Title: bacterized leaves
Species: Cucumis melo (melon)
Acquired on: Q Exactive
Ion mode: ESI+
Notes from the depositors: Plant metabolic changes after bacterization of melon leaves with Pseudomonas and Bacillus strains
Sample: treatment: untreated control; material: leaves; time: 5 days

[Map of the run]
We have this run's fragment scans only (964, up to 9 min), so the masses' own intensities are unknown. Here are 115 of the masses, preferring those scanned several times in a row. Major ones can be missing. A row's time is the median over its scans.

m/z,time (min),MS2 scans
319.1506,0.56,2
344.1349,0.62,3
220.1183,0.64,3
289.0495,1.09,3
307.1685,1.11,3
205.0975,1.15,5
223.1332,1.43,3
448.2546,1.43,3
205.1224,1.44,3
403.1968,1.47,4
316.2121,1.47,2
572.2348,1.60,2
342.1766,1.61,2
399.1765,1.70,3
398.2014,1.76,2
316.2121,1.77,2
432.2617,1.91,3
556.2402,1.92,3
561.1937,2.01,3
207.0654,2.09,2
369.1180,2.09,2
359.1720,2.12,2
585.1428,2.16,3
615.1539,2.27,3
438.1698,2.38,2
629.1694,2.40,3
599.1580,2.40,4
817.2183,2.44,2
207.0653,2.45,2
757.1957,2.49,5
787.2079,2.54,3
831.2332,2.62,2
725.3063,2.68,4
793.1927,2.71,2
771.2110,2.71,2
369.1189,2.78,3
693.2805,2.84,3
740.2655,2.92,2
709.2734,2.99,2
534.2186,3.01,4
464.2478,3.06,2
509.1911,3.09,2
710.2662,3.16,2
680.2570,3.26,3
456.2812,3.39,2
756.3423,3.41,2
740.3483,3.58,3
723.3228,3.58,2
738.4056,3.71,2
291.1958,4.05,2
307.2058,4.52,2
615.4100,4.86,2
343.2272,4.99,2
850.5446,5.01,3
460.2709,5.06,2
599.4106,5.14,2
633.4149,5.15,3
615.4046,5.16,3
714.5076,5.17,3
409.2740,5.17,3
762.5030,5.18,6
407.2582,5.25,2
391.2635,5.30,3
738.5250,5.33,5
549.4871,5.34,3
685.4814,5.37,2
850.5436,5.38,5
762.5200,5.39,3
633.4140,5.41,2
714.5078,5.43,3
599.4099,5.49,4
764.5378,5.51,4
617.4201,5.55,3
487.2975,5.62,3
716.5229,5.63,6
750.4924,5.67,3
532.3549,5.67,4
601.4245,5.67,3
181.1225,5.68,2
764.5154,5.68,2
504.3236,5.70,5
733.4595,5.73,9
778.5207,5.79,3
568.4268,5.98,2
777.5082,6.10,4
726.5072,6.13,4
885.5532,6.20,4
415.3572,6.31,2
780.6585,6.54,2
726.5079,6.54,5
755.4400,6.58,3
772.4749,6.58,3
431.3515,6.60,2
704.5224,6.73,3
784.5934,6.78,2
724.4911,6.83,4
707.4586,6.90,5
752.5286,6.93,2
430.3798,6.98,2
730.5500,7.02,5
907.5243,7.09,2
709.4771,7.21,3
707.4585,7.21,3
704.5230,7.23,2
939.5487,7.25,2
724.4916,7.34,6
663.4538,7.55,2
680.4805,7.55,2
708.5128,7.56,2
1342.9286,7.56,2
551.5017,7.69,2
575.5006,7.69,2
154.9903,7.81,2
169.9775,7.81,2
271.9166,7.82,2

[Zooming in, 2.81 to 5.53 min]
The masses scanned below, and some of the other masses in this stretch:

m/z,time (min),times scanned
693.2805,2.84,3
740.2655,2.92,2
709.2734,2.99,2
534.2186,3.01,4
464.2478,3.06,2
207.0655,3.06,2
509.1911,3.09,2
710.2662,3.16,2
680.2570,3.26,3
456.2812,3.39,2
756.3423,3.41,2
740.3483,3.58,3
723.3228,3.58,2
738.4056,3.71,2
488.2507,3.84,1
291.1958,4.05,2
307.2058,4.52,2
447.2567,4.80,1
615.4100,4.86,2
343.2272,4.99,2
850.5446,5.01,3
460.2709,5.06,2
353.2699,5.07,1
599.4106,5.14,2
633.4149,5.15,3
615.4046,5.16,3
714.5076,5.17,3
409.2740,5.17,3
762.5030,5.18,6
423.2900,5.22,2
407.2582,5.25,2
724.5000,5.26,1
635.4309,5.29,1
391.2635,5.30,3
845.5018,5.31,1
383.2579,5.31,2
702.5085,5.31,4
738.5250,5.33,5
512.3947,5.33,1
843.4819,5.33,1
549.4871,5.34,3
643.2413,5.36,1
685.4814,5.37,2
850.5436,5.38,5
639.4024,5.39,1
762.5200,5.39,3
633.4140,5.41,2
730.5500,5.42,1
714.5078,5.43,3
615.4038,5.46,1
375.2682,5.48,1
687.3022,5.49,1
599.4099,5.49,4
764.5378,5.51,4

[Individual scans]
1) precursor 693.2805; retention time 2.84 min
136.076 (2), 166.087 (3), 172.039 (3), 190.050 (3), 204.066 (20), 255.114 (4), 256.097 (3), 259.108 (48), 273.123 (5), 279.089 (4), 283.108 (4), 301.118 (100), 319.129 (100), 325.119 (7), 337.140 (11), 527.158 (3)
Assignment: Ion formula probably C35H41N4O11+. Confidence 0.74.
Annotated peaks:
- 337.140: C16H21N2O6+
- 325.119: C18H17N2O4+
- 319.129: C16H19N2O5+
- 301.118: C16H17N2O4+
- 273.123: C15H17N2O3+
- 259.108: C14H15N2O3+
- 204.066: C11H10NO3+

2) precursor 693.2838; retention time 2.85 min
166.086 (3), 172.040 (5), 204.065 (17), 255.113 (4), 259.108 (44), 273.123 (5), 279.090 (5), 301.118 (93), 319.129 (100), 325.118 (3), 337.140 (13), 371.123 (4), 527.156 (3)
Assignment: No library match. Formula candidates: C28H45N4O16+, score 0.12.

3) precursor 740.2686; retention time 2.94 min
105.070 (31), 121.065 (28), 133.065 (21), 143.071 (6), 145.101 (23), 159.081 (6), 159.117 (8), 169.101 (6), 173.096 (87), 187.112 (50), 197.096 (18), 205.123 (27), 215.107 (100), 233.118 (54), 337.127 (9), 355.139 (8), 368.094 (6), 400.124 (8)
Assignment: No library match. Formula candidates: C34H47NO15P+, score 0.09. Fragments with one fitting formula: 169.101 C13H13+, 159.117 C12H15+, 145.101 C11H13+, 143.071 C7H11O3+, 121.065 C8H9O+, 105.070 C8H9+.

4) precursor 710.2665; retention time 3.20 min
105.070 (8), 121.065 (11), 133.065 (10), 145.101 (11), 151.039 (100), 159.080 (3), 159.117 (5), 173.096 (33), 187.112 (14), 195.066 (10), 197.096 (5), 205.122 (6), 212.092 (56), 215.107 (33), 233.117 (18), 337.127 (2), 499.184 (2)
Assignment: Ion formula probably C33H44NO16+. Confidence 0.75.
Annotated peaks:
- 233.117: C14H17O3+
- 215.107: C14H15O2+
- 212.092: C10H14NO4+
- 205.122: C13H17O2+
- 197.096: C14H13O+
- 195.066: C10H11O4+
- 187.112: C13H15O+
- 173.096: C12H13O+
- 159.117: C12H15+
- 151.039: C8H7O3+
- 145.101: C11H13+
- 133.065: C9H9O+
- 121.065: C8H9O+
- 105.070: C8H9+

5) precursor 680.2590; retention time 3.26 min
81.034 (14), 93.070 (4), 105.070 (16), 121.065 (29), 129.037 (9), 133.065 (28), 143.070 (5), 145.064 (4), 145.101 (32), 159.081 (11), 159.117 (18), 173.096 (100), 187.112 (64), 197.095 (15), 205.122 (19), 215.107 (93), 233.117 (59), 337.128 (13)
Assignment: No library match. Formula candidates: C25H46NO20+, score 0.44. Fragments with one fitting formula: 159.117 C12H15+, 145.101 C11H13+, 121.065 C8H9O+, 105.070 C8H9+, 81.034 C5H5O+.

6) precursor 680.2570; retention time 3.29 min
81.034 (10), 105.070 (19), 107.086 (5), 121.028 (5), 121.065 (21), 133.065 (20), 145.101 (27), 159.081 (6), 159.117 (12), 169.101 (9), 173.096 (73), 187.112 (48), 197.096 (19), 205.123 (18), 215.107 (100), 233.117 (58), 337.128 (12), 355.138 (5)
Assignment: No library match. Formula candidates: C32H42NO15+, score 0.47. Fragments with one fitting formula: 169.101 C13H13+, 159.117 C12H15+, 145.101 C11H13+, 121.065 C8H9O+, 105.070 C8H9+, 81.034 C5H5O+.

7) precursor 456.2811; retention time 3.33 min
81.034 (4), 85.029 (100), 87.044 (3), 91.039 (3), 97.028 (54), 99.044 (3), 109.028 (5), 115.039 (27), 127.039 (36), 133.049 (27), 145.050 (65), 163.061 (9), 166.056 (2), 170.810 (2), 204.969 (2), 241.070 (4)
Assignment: [M+NH4]+ of C20H38O10; a weak lead is CCCCCCCCOC1OC(COC2OC(C)C(O)C(O)C2O)C(O)C(O)C1O or something close to it. Confidence 0.52.
Annotated peaks:
- 163.061: C6H11O5+
- 145.050: C6H9O4+
- 133.049: C5H9O4+
- 127.039: C6H7O3+
- 115.039: C5H7O3+
- 109.028: C6H5O2+
- 97.028: C5H5O2+
- 85.029: C4H5O2+

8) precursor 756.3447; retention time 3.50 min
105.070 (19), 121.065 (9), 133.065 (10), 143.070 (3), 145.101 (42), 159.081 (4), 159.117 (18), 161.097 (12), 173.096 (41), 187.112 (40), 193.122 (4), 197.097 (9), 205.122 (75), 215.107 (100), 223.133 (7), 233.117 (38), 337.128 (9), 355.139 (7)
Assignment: Ion formula probably C36H54NO16+. Confidence 0.57.
Annotated peaks:
- 355.139: C17H23O8+
- 337.128: C17H21O7+
- 233.117: C14H17O3+
- 223.133: C13H19O3+
- 215.107: C14H15O2+
- 205.122: C13H17O2+
- 197.097: C14H13O+
- 187.112: C13H15O+
- 173.096: C12H13O+
- 161.097: C11H13O+
- 159.117: C12H15+
- 145.101: C11H13+
- 133.065: C9H9O+
- 121.065: C8H9O+
- 105.070: C8H9+

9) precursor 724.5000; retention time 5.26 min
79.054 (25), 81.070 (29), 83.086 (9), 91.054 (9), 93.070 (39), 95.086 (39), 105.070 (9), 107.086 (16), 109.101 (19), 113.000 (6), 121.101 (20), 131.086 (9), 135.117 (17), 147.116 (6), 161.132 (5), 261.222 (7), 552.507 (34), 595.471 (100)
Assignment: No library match. Formula candidates: C40H70NO10+, score 0.81. Assuming C40H70NO10+: assigned ions: 595.471 C39H63O4+, 261.222 C18H29O+, 161.132 C12H17+, 147.116 C11H15+, 135.117 C10H15+, 131.086 C10H11+, 121.101 C9H13+, 109.101 C8H13+, 107.086 C8H11+, 105.070 C8H9+, 95.086 C7H11+, 93.070 C7H9+, 91.054 C7H7+, 83.086 C6H11+, 81.070 C6H9+, 79.054 C6H7+.

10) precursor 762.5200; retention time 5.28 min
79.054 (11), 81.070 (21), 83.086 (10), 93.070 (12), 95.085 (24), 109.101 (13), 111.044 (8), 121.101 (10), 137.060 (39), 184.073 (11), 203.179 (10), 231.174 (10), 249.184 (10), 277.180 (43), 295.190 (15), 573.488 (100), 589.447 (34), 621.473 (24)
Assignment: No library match. No confident formula. Fragments with one fitting formula: 121.101 C9H13+, 111.044 C6H7O2+, 109.101 C8H13+, 95.085 C7H11+, 93.070 C7H9+, 83.086 C6H11+, 81.070 C6H9+, 79.054 C6H7+.

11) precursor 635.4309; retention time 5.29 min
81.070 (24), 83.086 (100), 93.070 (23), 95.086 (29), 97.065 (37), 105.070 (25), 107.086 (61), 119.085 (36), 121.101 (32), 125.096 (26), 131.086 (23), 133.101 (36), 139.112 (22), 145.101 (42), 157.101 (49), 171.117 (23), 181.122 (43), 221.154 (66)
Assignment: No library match. Formula candidates: C40H59O6+, score 0.67. The first would be C40H58O6 as [M+H]+. Assuming C40H59O6+: fragments: 221.154 C14H21O2+, 181.122 C11H17O2+, 171.117 C13H15+, 157.101 C12H13+, 145.101 C11H13+, 139.112 C9H15O+, 133.101 C10H13+, 131.086 C10H11+, 125.096 C8H13O+, 121.101 C9H13+, 119.085 C9H11+, 107.086 C8H11+, 105.070 C8H9+, 97.065 C6H9O+, 95.086 C7H11+, 93.070 C7H9+, 83.086 C6H11+, 81.070 C6H9+.

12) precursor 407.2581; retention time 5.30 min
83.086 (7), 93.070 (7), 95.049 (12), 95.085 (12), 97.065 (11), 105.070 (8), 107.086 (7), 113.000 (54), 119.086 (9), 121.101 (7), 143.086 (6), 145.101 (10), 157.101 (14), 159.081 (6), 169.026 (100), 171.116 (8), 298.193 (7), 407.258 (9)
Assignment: Ion formula probably C27H35O3+. A better scan would help confirm this. Much of the strong signal is not assigned to this ion.

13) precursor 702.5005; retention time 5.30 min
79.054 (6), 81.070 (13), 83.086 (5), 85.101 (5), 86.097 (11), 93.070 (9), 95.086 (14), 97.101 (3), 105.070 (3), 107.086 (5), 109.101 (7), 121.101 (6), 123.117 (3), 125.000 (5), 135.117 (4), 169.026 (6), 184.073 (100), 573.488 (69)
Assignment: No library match. Formula candidates: C38H74NO6P2+, score 0.26. Fragments with one fitting formula: 121.101 C9H13+, 109.101 C8H13+, 107.086 C8H11+, 95.086 C7H11+, 93.070 C7H9+, 86.097 C5H12N+, 85.101 C6H13+, 81.070 C6H9+, 79.054 C6H7+.

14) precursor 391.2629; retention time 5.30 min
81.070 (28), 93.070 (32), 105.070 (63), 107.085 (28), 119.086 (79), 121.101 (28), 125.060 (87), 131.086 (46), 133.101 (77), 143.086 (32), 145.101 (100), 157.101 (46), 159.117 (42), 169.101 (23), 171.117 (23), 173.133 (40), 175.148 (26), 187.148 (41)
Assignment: Ion formula probably C27H35O2+. A better scan would help confirm this. Confidence 0.76.
Annotated peaks:
- 187.148: C14H19+
- 175.148: C13H19+
- 173.133: C13H17+
- 171.117: C13H15+
- 169.101: C13H13+
- 159.117: C12H15+
- 157.101: C12H13+
- 145.101: C11H13+
- 143.086: C11H11+
- 133.101: C10H13+
- 131.086: C10H11+
- 125.060: C7H9O2+
- 121.101: C9H13+
- 119.086: C9H11+
- 107.085: C8H11+
- 105.070: C8H9+
- 93.070: C7H9+
- 81.070: C6H9+

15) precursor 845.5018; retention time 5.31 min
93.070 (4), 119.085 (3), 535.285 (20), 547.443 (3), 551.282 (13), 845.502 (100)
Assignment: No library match. No confident formula. Fragments with one fitting formula: 119.085 C9H11+, 93.070 C7H9+.

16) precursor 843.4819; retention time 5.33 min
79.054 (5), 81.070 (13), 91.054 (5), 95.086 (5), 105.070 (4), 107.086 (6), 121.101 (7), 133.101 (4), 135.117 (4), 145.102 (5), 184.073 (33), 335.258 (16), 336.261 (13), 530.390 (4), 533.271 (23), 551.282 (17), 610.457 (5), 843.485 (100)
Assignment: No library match. No confident formula. Fragments with one fitting formula: 145.102 C11H13+, 135.117 C10H15+, 133.101 C10H13+, 121.101 C9H13+, 107.086 C8H11+, 105.070 C8H9+, 95.086 C7H11+, 91.054 C7H7+, 81.070 C6H9+, 79.054 C6H7+.

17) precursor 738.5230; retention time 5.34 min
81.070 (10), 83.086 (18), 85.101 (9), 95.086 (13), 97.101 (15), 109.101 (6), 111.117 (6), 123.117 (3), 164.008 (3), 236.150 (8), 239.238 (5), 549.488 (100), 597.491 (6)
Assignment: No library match. No confident formula. Fragments with one fitting formula: 111.117 C8H15+, 109.101 C8H13+, 97.101 C7H13+, 95.086 C7H11+, 85.101 C6H13+, 83.086 C6H11+, 81.070 C6H9+.

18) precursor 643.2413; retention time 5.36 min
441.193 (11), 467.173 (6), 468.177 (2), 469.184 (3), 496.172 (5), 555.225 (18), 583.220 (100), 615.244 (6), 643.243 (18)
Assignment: C34H35N4O9+; most likely C34H34N4O9 as [M+H]+. No structure assigned. Confidence 0.84.
Annotated peaks:
- 643.243: C34H35N4O9+ precursor
- 615.244: C33H35N4O8+ (loss of CO)
- 583.220: C32H31N4O7+ (loss of C2H4O2)
- 555.225: C31H31N4O6+ (loss of C3H4O3)
- 496.172: C25H26N3O8+
- 467.173: C27H23N4O4+
- 441.193: C26H25N4O3+

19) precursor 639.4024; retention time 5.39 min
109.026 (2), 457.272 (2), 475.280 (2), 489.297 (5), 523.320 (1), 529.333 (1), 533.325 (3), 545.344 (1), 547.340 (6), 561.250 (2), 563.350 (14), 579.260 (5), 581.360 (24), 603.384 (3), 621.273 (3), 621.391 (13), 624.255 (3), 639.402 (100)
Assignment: C40H56NaO5+; most likely C40H56O5 as [M+Na]+. No structure assigned. Another ion of the same compound would help confirm this. Confidence 0.75.
Annotated peaks:
- 639.402: C40H56NaO5+ precursor
- 621.391: C40H54NaO4+ (loss of H2O)
- 529.333: C35H45O4+
- 523.320: C34H44NaO3+
- 489.297: C30H42NaO4+
- 109.026: C4H6NaO2+

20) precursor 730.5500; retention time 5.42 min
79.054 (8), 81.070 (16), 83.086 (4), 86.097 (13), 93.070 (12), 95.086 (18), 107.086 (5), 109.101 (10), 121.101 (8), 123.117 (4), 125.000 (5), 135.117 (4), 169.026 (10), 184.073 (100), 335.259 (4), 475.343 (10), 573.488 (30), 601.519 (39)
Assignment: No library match. No confident formula. Fragments with one fitting formula: 121.101 C9H13+, 109.101 C8H13+, 107.086 C8H11+, 95.086 C7H11+, 93.070 C7H9+, 86.097 C5H12N+, 81.070 C6H9+, 79.054 C6H7+.

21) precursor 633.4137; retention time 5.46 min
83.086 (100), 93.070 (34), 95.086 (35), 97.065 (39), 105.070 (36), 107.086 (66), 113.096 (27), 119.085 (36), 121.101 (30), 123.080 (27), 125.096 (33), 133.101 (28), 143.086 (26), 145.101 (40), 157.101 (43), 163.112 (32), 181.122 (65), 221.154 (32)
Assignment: Ion formula probably C40H57O6+. A better scan would help confirm this. Confidence 0.78.
Annotated peaks:
- 221.154: C14H21O2+
- 181.122: C11H17O2+
- 163.112: C11H15O+
- 157.101: C12H13+
- 145.101: C11H13+
- 143.086: C11H11+
- 133.101: C10H13+
- 125.096: C8H13O+
- 123.080: C8H11O+
- 121.101: C9H13+
- 119.085: C9H11+
- 113.096: C7H13O+
- 107.086: C8H11+
- 105.070: C8H9+
- 97.065: C6H9O+
- 95.086: C7H11+
- 93.070: C7H9+
- 83.086: C6H11+

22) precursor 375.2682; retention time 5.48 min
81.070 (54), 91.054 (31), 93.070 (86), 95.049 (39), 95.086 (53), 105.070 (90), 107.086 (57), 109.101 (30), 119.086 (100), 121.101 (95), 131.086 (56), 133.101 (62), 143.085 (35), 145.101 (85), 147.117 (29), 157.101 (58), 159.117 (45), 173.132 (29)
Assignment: Ion formula probably C27H35O+. Confidence 0.74.
Ranked candidates:
- 3-hydroxy-10'-apo-alpha-carotenal, CC(C=CC=O)=CC=CC=C(C)C=CC=C(C)C=CC1C(C)=CC(O)CC1(C)C as [M+H-H2O]+, p=0.13
- CC(C=CC=O)=CC=CC=C(C)C=CC=C(C)C=CC1C(C)=CC=CC1(C)C as [M+H]+ (in silico), p=0.09
- something else, p=0.78
Annotated peaks:
- 173.132: C13H17+
- 159.117: C12H15+
- 157.101: C12H13+
- 147.117: C11H15+
- 145.101: C11H13+
- 143.085: C11H11+
- 133.101: C10H13+
- 131.086: C10H11+
- 121.101: C9H13+
- 119.086: C9H11+
- 109.101: C8H13+
- 107.086: C8H11+
- 105.070: C8H9+
- 95.086: C7H11+
- 95.049: C6H7O+
- 93.070: C7H9+
- 91.054: C7H7+
- 81.070: C6H9+

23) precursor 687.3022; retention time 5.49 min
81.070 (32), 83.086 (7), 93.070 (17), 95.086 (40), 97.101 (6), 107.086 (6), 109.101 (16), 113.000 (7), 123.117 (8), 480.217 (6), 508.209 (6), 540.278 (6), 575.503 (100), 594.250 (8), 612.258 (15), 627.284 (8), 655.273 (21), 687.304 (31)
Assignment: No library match. No confident formula. Fragments with one fitting formula: 123.117 C9H15+, 109.101 C8H13+, 107.086 C8H11+, 97.101 C7H13+, 95.086 C7H11+, 93.070 C7H9+, 83.086 C6H11+, 81.070 C6H9+.

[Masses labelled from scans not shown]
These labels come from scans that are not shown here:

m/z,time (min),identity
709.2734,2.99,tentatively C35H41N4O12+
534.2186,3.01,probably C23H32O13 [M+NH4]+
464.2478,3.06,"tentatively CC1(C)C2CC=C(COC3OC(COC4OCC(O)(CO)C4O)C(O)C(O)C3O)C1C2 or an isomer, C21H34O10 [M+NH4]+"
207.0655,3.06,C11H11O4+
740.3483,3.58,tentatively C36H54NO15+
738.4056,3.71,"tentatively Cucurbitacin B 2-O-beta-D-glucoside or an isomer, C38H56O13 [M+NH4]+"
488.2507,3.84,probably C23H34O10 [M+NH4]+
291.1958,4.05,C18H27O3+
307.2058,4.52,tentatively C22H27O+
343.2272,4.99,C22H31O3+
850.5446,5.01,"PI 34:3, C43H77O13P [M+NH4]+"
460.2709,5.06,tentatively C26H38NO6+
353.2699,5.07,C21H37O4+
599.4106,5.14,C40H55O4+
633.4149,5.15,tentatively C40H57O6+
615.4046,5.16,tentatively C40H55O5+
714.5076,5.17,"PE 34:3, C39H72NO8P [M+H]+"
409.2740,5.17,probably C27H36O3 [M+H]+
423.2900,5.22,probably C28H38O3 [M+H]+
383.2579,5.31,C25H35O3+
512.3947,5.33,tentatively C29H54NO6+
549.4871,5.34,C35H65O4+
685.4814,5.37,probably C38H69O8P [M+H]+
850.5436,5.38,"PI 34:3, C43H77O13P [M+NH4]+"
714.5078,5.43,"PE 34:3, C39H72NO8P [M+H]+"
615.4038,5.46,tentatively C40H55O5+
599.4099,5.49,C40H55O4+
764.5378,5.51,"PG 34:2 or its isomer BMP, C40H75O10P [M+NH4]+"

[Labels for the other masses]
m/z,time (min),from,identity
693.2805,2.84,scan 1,tentatively C35H41N4O11+
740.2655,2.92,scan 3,unknown
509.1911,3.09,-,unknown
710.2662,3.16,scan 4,tentatively C33H44NO16+
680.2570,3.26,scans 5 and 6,unknown
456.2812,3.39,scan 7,"tentatively CCCCCCCCOC1OC(COC2OC(C)C(O)C(O)C2O)C(O)C(O)C1O or an isomer, C20H38O10 [M+NH4]+"
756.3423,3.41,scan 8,tentatively C36H54NO16+
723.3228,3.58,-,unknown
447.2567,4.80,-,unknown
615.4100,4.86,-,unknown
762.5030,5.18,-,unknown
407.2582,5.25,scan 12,tentatively C27H35O3+ (the spectrum may be mixed)
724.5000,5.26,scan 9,unknown
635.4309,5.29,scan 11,unknown
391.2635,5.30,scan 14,tentatively C27H35O2+
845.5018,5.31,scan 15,unknown
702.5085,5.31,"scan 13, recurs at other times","unknown (perhaps background, or a peak's tail)"
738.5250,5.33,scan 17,unknown
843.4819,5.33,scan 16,unknown
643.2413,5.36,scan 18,probably C34H34N4O9 [M+H]+
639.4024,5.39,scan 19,probably C40H56O5 [M+Na]+
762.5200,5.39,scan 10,unknown
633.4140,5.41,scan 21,tentatively C40H57O6+
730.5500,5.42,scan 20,unknown
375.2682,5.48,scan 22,tentatively C27H35O+
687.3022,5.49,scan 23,unknown